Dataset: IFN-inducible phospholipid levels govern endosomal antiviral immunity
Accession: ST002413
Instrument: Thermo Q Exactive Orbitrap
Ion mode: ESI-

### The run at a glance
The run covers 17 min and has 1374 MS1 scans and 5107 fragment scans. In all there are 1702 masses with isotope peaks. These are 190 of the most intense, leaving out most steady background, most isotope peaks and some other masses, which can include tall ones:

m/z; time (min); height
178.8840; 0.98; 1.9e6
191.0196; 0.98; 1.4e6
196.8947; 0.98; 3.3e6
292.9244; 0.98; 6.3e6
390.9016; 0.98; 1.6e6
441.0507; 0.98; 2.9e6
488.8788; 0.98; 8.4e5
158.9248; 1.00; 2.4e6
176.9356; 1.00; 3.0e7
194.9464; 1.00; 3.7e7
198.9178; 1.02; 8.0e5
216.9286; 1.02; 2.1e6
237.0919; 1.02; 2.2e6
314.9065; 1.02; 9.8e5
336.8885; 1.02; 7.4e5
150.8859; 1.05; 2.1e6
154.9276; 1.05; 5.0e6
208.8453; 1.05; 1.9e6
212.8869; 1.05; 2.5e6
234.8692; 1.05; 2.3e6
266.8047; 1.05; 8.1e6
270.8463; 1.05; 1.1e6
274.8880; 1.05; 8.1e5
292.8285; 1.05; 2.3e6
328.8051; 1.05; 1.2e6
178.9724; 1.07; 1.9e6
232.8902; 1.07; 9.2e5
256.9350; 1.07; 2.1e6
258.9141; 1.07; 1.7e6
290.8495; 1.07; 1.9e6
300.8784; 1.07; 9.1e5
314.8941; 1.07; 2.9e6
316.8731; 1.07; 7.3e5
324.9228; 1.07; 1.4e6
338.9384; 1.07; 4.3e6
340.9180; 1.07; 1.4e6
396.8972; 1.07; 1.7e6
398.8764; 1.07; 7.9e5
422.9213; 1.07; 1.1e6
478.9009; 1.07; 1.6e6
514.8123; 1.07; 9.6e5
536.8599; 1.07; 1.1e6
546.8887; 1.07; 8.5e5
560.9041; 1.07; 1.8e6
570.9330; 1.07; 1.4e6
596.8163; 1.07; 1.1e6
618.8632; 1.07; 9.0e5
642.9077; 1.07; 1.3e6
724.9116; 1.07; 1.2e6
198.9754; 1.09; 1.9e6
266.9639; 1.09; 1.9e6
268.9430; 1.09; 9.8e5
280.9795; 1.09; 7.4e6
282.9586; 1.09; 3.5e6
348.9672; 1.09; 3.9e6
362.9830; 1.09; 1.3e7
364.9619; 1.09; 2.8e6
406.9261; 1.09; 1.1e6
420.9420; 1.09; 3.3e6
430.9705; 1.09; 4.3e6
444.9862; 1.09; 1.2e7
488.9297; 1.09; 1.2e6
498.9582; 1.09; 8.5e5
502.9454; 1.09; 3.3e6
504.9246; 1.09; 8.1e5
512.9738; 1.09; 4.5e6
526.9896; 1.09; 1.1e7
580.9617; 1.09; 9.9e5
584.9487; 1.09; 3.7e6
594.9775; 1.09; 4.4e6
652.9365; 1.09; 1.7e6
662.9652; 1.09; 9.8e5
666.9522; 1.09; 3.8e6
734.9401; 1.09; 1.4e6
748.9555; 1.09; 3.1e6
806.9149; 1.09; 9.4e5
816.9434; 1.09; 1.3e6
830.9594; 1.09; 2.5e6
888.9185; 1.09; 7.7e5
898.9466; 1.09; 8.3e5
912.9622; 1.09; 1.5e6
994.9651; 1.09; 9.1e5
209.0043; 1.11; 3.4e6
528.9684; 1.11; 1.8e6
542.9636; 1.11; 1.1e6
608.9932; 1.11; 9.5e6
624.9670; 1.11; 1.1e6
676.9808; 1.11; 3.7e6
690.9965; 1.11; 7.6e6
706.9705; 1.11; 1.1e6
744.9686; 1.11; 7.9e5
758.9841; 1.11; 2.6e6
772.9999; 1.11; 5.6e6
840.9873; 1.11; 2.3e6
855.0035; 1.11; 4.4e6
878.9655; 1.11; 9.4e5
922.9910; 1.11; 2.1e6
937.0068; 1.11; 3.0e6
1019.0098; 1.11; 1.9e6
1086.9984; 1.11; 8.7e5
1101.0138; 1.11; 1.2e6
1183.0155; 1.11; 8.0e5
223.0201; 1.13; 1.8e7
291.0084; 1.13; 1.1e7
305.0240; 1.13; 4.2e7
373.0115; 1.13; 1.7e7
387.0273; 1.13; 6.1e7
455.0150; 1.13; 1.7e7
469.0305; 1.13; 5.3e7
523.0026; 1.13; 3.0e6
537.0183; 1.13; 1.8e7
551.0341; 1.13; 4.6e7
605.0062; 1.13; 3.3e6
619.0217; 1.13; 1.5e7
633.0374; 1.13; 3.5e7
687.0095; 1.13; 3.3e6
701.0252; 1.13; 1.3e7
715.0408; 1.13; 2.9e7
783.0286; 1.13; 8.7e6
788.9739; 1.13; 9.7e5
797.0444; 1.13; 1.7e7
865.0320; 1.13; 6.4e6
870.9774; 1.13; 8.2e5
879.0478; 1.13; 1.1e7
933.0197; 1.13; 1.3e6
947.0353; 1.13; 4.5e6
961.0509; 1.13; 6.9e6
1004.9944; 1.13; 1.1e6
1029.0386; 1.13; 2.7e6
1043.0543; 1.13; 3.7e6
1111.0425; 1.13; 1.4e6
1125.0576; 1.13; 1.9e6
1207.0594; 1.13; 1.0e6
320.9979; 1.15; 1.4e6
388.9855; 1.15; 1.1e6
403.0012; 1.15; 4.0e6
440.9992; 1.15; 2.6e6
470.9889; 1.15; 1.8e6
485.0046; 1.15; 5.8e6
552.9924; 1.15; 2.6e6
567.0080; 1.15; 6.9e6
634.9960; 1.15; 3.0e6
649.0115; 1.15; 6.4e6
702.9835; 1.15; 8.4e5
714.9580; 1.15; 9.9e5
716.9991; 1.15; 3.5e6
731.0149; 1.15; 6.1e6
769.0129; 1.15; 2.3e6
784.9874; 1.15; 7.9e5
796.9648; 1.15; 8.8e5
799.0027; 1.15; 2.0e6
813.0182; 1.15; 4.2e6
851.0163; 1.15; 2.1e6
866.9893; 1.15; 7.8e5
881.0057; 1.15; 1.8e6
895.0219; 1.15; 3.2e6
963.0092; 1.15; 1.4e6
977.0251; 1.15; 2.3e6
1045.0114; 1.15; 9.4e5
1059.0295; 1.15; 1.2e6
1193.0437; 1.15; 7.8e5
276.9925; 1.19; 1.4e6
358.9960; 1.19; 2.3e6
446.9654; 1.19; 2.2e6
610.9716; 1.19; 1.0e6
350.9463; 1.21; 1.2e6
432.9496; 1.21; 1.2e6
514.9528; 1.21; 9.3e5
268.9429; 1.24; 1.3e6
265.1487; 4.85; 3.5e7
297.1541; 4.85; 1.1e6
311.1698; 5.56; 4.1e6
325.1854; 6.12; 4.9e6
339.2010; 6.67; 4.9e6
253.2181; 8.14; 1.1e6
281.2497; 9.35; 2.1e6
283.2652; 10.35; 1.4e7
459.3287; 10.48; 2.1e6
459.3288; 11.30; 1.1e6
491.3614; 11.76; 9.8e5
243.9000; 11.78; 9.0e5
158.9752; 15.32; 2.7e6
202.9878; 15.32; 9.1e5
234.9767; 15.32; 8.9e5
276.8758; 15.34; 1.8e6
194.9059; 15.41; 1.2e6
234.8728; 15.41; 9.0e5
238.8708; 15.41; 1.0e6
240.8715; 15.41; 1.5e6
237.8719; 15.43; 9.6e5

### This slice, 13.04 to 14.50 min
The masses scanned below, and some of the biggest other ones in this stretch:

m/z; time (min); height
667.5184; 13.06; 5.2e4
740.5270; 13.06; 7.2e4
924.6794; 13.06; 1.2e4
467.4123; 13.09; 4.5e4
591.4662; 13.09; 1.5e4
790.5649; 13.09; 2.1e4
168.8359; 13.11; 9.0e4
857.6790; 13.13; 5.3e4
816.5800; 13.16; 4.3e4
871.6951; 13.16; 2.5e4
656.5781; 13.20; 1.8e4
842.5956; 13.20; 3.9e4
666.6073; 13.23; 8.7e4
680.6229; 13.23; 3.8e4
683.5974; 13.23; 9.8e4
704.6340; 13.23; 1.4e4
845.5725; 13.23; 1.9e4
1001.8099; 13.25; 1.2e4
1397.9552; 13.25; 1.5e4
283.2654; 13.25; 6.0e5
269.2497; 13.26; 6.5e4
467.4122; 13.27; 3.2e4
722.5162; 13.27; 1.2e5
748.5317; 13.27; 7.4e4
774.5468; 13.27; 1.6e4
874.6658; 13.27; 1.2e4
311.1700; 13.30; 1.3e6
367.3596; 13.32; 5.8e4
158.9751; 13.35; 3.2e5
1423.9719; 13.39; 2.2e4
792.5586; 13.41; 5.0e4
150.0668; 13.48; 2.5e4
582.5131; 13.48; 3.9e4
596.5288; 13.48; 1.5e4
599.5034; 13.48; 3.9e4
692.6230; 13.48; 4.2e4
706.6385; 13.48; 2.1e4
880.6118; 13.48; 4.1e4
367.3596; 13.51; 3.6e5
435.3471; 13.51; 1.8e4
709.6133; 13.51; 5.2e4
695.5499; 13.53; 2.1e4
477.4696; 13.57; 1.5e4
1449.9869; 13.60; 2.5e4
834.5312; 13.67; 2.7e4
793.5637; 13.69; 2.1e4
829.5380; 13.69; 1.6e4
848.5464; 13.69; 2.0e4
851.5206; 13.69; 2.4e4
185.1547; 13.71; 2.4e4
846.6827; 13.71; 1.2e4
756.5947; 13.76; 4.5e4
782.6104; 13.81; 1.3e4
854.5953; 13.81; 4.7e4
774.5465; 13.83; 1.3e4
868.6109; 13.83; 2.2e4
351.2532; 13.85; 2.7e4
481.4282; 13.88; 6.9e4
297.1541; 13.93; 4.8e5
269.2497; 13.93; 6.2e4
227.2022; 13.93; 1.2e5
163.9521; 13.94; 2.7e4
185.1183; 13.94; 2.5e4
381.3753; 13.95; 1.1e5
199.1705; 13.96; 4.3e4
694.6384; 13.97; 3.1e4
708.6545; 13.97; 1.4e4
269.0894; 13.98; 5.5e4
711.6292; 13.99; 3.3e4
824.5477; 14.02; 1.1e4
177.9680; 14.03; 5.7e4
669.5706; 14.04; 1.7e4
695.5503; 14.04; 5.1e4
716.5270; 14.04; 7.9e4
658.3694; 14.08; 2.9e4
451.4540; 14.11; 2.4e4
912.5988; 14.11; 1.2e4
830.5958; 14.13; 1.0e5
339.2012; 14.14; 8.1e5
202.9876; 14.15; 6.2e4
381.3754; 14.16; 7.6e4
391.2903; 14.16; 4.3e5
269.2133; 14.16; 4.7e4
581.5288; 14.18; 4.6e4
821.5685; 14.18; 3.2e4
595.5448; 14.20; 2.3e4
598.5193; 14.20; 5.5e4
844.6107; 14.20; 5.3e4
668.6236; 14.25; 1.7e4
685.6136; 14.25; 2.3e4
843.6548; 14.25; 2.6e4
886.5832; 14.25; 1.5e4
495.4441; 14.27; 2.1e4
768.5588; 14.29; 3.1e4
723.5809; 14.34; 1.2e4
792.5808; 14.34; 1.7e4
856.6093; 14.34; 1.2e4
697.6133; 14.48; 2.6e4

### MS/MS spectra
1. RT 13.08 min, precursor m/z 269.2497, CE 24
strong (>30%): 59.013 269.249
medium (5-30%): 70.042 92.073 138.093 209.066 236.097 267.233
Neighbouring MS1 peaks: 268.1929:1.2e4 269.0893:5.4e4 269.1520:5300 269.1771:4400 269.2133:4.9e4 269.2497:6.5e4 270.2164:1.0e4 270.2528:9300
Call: Ion C17H33O2-, likely [M-H]- of C17H34O2; structure open.
Peak assignments:
  59.013 = C2H3O2-
  269.249 = precursor

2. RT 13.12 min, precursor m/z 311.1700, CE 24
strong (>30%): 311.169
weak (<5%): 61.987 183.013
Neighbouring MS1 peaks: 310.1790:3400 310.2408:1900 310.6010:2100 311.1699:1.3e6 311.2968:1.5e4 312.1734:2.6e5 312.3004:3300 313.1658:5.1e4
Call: Ion formula C17H27O3S-; adduct and structure open. A better scan would help confirm this.
Peak assignments:
  183.013 = C8H7O3S-
  311.169 = precursor

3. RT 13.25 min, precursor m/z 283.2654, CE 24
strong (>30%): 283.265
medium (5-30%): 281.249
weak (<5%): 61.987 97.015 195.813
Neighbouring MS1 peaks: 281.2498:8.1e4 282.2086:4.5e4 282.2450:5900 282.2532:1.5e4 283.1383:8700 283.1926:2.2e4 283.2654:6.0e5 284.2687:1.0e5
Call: Ion formula C18H35O2-; adduct and structure open.

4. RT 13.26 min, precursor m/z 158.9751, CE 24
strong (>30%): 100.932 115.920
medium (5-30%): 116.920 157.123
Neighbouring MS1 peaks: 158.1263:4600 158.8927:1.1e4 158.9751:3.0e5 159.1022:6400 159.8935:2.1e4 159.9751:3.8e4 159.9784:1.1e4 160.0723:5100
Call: Likely inorganic or metal-containing ion.

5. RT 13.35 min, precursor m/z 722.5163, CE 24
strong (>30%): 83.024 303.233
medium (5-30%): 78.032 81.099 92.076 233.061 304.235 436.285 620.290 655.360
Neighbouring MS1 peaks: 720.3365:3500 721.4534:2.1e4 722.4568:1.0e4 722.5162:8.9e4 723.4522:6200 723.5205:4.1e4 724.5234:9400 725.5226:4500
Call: Ion C41H73NO7P-, likely [M-H]- of C41H74NO7P; structure open.
Peak assignments:
  303.233 = C20H31O2-
  436.285 = C21H43NO6P-

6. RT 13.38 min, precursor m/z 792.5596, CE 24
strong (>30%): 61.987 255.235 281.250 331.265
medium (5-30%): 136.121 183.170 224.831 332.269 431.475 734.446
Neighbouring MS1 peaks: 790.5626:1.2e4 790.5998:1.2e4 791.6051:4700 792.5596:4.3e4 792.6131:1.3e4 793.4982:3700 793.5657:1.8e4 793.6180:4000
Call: Best ion formula, uncertain: C45H79NO8P-.
Peak assignments:
  255.235 = C16H31O2-
  281.250 = C18H33O2-
  331.265 = C22H35O2-

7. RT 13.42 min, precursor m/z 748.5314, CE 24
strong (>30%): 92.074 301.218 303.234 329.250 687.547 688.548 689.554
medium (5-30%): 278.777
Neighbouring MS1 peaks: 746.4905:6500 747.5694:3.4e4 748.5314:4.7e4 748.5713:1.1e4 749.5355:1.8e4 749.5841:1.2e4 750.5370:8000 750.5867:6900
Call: Ion C43H75NO7P-, likely [M-H]- of C43H76NO7P; structure open.
Peak assignments:
  301.218 = C20H29O2-
  303.234 = C20H31O2-
  329.250 = C22H33O2-

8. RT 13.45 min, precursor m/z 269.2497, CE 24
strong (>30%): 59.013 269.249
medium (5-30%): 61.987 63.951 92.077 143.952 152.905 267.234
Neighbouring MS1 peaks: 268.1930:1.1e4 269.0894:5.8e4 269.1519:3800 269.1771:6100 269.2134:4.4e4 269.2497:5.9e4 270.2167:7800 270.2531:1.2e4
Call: Ion formula C17H33O2-; adduct and structure open.
Peak assignments:
  59.013 = C2H3O2-
  269.249 = precursor

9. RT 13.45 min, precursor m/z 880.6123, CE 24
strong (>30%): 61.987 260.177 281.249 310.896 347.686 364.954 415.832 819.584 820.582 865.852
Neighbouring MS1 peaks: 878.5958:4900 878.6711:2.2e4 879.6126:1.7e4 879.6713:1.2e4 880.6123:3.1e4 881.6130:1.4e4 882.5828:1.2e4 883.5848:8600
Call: Ion formula C49H87NO10P-; adduct and structure open. A better scan would help confirm this.
Peak assignments:
  281.249 = C18H33O2-
  820.582 = C47H83NO8P- (C2H4O2 lost)

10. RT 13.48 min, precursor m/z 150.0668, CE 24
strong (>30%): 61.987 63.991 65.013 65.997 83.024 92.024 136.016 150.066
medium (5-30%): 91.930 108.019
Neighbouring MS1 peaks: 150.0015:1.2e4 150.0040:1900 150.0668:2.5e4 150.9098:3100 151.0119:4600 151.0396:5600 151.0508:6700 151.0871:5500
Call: Losses from the precursor: C3H6 to 108.019.

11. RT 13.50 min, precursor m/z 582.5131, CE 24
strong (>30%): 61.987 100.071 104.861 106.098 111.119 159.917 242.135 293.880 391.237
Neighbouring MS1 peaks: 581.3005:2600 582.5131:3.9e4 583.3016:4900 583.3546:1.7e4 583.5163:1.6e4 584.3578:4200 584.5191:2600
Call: Best ion formula, uncertain: C35H68NO5-. A better scan would help confirm this. Much of the strong signal is not assigned to this ion.

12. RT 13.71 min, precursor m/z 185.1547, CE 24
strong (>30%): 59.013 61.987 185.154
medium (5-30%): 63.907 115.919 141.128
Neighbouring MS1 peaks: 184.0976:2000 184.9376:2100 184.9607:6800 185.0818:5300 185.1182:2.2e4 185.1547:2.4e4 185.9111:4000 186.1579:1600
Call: Best ion formula, uncertain: C11H21O2-. The spectrum may be mixed.
Peak assignments:
  59.013 = C2H3O2-
  141.128 = C9H17O- (C2H4O lost)
  185.154 = precursor

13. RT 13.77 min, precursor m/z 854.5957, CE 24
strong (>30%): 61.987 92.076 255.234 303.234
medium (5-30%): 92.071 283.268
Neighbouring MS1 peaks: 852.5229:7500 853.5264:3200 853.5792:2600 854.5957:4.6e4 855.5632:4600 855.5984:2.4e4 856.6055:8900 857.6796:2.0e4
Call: Ion formula C47H85NO10P-; adduct and structure open.
Peak assignments:
  92.071 = C3H10NO2-
  255.234 = C16H31O2-
  303.234 = C20H31O2-

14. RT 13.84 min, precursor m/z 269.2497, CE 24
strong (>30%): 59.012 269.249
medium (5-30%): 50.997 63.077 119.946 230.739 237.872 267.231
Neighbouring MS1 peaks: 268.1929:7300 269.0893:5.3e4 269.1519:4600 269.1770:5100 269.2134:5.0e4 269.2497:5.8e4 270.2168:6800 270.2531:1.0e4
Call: Ion C17H33O2-, likely [M-H]- of C17H34O2; structure open.
Peak assignments:
  59.012 = C2H3O2-
  269.249 = precursor

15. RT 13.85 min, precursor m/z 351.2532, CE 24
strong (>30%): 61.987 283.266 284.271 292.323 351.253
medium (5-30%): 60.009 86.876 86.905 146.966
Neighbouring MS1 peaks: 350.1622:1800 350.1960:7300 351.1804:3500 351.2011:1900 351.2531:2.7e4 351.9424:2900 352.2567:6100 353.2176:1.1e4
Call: Best ion formula, uncertain: C19H36NaO4-. This ion alone may not settle the call. Much of the strong signal is not assigned to this ion.

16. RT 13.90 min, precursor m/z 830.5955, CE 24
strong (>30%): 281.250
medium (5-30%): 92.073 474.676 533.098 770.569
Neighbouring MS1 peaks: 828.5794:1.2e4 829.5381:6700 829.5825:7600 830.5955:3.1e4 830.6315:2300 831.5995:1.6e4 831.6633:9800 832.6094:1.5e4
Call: Fragments are those of a phosphatidylcholine. Mass fits PC 18:1_18:1, C44H84NO8P, as [M+HCOO]-.
Peak assignments:
  92.073 = C3H10NO2-
  281.250 = C18H33O2-
  770.569 = C43H81NO8P- (C2H4O2 lost)

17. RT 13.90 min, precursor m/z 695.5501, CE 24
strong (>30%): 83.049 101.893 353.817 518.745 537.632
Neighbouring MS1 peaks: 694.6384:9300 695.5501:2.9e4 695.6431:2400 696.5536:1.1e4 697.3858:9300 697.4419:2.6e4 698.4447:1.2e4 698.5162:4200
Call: Likely inorganic or metal-containing ion.

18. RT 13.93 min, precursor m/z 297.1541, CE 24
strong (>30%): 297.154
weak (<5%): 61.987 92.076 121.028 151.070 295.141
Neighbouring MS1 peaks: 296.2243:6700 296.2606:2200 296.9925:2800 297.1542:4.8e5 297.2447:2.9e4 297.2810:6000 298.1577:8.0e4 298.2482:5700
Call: Ion formula C16H25O3S-; adduct and structure open. A better scan would help confirm this.

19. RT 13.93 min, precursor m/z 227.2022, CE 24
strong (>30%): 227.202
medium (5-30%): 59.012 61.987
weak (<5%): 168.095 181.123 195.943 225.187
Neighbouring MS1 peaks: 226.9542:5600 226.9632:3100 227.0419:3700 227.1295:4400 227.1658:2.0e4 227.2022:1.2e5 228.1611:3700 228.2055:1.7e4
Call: Best ion formula, uncertain: C14H27O2-. May be an in-source fragment.

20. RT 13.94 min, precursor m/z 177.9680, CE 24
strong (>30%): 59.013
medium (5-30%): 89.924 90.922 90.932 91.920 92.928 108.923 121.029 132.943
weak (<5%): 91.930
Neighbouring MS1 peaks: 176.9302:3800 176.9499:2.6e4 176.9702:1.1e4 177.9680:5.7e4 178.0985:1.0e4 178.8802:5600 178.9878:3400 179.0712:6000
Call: Likely inorganic or metal-containing ion.

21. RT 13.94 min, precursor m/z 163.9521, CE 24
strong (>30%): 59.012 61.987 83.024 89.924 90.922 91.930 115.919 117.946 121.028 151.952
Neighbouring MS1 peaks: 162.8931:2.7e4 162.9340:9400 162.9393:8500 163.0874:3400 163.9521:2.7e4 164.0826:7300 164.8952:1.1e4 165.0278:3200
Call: Likely inorganic or metal-containing ion.

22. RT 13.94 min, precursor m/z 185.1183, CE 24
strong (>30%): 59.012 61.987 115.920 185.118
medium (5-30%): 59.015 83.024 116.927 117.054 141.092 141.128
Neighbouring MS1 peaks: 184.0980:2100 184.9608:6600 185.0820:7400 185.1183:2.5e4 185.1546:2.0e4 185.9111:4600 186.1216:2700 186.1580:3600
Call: Unassigned. The spectrum may be mixed.

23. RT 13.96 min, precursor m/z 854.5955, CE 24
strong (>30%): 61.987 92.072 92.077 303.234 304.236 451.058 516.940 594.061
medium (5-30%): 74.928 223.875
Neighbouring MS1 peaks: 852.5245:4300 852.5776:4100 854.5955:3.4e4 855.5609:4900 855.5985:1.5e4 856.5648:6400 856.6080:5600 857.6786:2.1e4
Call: Ion formula C47H85NO10P-; adduct and structure open. A better scan would help confirm this.
Peak assignments:
  92.072 = C3H10NO2-
  303.234 = C20H31O2-

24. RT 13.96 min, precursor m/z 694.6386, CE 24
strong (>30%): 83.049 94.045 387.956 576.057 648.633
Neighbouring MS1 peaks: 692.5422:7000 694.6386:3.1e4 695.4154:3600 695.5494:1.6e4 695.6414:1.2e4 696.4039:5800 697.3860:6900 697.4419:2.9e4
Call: Best ion formula, uncertain: C43H84NO5-. Much of the strong signal is not assigned to this ion.

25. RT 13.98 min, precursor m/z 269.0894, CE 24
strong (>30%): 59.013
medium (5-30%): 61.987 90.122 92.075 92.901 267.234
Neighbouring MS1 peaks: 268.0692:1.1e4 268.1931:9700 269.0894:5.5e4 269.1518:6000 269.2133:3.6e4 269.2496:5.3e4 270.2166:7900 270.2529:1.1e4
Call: Formula candidates: C10H13N4O5- 0.11. The spectrum may be mixed.

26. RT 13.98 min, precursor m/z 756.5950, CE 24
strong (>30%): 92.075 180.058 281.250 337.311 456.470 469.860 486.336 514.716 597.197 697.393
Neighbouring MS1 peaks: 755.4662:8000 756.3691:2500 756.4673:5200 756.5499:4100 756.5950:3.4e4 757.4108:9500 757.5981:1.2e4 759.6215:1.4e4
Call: Likely the lipid PE O-38:2 (C43H84NO7P, [M-H]-). A better scan would help confirm this.
Peak assignments:
  281.250 = C18H33O2-
  337.311 = C22H41O2-
  486.336 = C26H49NO5P-

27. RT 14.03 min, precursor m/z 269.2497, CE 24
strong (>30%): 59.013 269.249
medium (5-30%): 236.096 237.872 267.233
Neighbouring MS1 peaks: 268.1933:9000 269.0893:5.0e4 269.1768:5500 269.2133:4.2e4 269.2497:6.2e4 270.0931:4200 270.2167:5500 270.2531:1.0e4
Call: Ion C17H33O2-, likely [M-H]- of C17H34O2; structure open.
Candidates for C17H34O2 [M-H]-, with the chance of each:
  17-hydroxyheptadecanal, O=CCCCCCCCCCCCCCCCCO: 9%
  heptadec-8-ene-1,2-diol, CCCCCCCCC=CCCCCCC(O)CO: 5%
  none of these: 86%
Peak assignments:
  59.013 = C2H3O2-
  269.249 = precursor

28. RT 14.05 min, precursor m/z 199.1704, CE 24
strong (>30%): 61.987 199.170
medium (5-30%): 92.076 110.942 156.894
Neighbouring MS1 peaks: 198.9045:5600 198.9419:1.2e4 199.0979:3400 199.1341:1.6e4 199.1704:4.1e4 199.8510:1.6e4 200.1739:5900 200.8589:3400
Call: Likely inorganic or metal-containing ion. The spectrum may be mixed.

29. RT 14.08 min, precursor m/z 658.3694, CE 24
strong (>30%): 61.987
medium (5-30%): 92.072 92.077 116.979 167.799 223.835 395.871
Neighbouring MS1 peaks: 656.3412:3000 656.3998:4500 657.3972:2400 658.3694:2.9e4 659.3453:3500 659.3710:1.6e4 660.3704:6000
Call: Formula candidates: C33H57NO10P- 0.32.

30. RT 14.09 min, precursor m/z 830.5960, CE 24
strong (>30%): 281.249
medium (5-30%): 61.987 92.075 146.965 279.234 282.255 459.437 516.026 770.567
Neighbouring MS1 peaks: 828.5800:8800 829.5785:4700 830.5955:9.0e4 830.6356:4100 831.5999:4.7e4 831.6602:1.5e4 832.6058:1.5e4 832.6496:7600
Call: The fragments point to phosphatidylcholine: PC 18:1_18:1, C44H84NO8P, [M+HCOO]-.
Peak assignments:
  279.234 = C18H31O2-
  281.249 = C18H33O2-
  770.567 = C43H81NO8P- (C2H4O2 lost)

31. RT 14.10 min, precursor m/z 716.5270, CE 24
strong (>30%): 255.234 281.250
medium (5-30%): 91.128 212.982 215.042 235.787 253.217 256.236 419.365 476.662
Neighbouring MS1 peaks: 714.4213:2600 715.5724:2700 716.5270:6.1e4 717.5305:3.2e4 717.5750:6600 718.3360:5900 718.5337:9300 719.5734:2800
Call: Ion C39H75NO8P-, likely [M-H]- of C39H76NO8P; structure open.
Peak assignments:
  212.982 = C4H6O8P-
  253.217 = C16H29O2-
  255.234 = C16H31O2-
  281.250 = C18H33O2-
  419.365 = C24H52O3P-

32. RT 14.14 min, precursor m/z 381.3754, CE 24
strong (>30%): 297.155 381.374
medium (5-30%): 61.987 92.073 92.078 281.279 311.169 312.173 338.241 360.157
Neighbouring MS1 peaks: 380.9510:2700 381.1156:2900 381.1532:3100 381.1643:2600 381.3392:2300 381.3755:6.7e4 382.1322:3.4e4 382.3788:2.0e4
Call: Best ion formula, uncertain: C25H49O2-. Much of the strong signal is not assigned to this ion.

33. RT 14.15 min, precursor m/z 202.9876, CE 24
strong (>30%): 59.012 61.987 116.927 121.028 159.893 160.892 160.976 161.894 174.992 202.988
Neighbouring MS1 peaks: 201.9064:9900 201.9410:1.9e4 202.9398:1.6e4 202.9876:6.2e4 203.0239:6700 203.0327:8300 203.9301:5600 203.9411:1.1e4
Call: Likely inorganic or metal-containing ion. A better scan would help confirm this.

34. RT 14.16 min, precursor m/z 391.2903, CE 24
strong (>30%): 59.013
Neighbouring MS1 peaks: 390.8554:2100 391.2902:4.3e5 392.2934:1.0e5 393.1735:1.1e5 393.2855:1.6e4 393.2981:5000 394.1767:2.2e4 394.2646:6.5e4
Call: Formula candidates: C21H43O4S- 0.30.

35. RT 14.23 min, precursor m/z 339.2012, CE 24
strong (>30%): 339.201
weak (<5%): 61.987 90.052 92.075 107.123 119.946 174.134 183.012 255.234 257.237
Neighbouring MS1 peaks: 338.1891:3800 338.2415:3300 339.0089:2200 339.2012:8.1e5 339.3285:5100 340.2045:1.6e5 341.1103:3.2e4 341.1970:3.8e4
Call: Best ion formula, uncertain: C19H31O3S-.

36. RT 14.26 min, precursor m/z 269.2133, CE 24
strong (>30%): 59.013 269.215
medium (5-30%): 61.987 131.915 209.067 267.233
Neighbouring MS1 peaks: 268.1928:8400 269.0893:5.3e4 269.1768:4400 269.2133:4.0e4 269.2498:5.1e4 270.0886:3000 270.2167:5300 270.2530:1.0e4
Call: Formula candidates: C16H29O3- 0.45. The spectrum may be mixed.

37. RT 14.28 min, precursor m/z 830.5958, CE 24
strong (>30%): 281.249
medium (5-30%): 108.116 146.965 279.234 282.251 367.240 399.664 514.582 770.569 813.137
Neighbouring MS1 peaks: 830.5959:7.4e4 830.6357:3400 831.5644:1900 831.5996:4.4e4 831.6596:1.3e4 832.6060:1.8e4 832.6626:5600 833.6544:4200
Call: Level 3: PC 18:1_18:1 | C44H84NO8P | [M+HCOO]-.
Peak assignments:
  279.234 = C18H31O2-
  281.249 = C18H33O2-
  367.240 = C21H36O3P-
  770.569 = C43H81NO8P- (C2H4O2 lost)

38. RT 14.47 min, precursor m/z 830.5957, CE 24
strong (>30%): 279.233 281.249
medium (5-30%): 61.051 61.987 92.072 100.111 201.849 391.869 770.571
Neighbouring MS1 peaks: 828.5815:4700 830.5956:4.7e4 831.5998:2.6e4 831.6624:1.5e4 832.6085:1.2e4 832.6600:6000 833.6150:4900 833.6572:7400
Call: PC 18:1_18:1, C44H84NO8P, [M+HCOO]-; phosphatidylcholine by its class-specific fragments. Chain lengths come from the fragments; sn-positions and double-bond positions are open.
Peak assignments:
  92.072 = C3H10NO2-
  279.233 = C18H31O2-
  281.249 = C18H33O2-
  770.571 = C43H81NO8P- (C2H4O2 lost)

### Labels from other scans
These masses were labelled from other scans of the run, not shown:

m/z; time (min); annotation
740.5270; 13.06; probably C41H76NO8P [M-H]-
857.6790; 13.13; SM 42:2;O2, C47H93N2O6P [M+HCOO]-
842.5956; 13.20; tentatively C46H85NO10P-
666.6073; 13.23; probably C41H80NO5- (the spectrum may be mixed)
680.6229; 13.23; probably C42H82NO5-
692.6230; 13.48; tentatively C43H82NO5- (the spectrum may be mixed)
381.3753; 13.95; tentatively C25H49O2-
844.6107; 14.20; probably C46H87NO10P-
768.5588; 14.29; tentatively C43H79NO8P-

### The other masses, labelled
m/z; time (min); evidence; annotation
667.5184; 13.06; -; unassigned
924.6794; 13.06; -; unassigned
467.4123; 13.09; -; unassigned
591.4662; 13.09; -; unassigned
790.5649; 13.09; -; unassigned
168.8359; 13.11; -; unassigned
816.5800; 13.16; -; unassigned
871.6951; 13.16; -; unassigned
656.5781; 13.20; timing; probably [M+Cl]- of the molecule that gives 666.6073 (C40H79NO3)
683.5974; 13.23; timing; probably [M+NO3]- of the molecule that gives 666.6073 (C40H79NO3)
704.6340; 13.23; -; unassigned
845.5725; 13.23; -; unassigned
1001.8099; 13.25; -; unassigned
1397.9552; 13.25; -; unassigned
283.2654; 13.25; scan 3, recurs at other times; probably C18H35O2- (perhaps background, or a peak's tail)
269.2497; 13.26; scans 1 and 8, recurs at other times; probably C17H34O2 [M-H]- (perhaps background, or a peak's tail)
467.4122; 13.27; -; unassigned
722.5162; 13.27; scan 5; probably C41H74NO7P [M-H]-
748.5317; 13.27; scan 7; probably C43H76NO7P [M-H]-
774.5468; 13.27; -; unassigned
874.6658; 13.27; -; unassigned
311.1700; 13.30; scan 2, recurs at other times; probably C17H27O3S- (perhaps background, or a peak's tail)
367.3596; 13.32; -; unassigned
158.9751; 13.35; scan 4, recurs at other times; probably an inorganic or metal-containing ion (perhaps background, or a peak's tail)
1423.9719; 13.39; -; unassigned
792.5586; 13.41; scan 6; tentatively C45H79NO8P-
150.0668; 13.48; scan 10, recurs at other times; unassigned (perhaps background, or a peak's tail)
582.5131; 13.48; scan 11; tentatively C35H68NO5- (the spectrum may be mixed)
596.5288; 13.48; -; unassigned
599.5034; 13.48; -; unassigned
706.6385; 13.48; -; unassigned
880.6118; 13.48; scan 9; probably C49H87NO10P-
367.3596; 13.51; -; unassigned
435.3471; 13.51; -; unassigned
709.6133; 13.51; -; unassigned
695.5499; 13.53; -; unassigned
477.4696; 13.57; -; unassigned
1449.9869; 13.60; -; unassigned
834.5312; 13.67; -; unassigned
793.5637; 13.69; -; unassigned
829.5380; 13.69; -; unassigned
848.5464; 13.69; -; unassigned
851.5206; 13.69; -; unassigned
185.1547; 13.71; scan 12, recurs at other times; tentatively C11H21O2- (the spectrum may be mixed) (perhaps background, or a peak's tail)
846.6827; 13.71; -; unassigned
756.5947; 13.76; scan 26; likely PE O-38:2, C43H84NO7P [M-H]-
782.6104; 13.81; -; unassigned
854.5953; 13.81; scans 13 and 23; C47H85NO10P-
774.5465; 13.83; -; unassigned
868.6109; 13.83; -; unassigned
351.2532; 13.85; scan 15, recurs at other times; tentatively C19H36NaO4- (the spectrum may be mixed) (perhaps background, or a peak's tail)
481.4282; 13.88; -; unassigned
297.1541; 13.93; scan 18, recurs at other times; probably C16H25O3S- (perhaps background, or a peak's tail)
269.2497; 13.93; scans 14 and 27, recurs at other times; probably C17H34O2 [M-H]- (perhaps background, or a peak's tail)
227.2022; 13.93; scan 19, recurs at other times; tentatively C14H27O2- (perhaps background, or a peak's tail)
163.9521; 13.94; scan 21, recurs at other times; probably an inorganic or metal-containing ion (perhaps background, or a peak's tail)
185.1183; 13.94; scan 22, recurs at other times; unassigned (perhaps background, or a peak's tail)
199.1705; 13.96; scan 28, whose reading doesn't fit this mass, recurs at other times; unassigned (perhaps background, or a peak's tail)
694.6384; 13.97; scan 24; tentatively C43H84NO5- (the spectrum may be mixed)
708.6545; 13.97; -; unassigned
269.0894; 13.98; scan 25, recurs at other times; unassigned (perhaps background, or a peak's tail)
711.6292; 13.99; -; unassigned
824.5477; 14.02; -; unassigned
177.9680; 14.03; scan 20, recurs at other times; probably an inorganic or metal-containing ion (perhaps background, or a peak's tail)
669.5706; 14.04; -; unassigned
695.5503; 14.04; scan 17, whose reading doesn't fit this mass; unassigned
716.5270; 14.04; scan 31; probably C39H76NO8P [M-H]-
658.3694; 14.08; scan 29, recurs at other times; unassigned (perhaps background, or a peak's tail)
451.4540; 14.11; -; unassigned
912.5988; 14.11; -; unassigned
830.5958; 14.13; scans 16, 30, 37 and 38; PC 18:1_18:1, C44H84NO8P [M+HCOO]-
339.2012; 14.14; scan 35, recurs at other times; tentatively C19H31O3S- (perhaps background, or a peak's tail)
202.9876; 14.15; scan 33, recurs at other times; probably an inorganic or metal-containing ion (perhaps background, or a peak's tail)
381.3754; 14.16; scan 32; tentatively C25H49O2- (the spectrum may be mixed)
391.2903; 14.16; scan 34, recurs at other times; unassigned (perhaps background, or a peak's tail)
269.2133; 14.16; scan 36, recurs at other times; unassigned (perhaps background, or a peak's tail)
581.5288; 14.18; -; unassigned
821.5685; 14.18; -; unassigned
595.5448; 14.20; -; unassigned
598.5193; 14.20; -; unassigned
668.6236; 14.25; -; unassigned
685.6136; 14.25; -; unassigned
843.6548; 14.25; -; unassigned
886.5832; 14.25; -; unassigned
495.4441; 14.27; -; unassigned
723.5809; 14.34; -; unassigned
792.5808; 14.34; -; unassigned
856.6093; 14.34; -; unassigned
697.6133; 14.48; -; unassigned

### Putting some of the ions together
- At 13.23 min, 3 masses probably come from one molecule, C40H79NO3: 666.6073 [M+HCOO]-, 656.5781 [M+Cl]- and 683.5974 [M+NO3]-.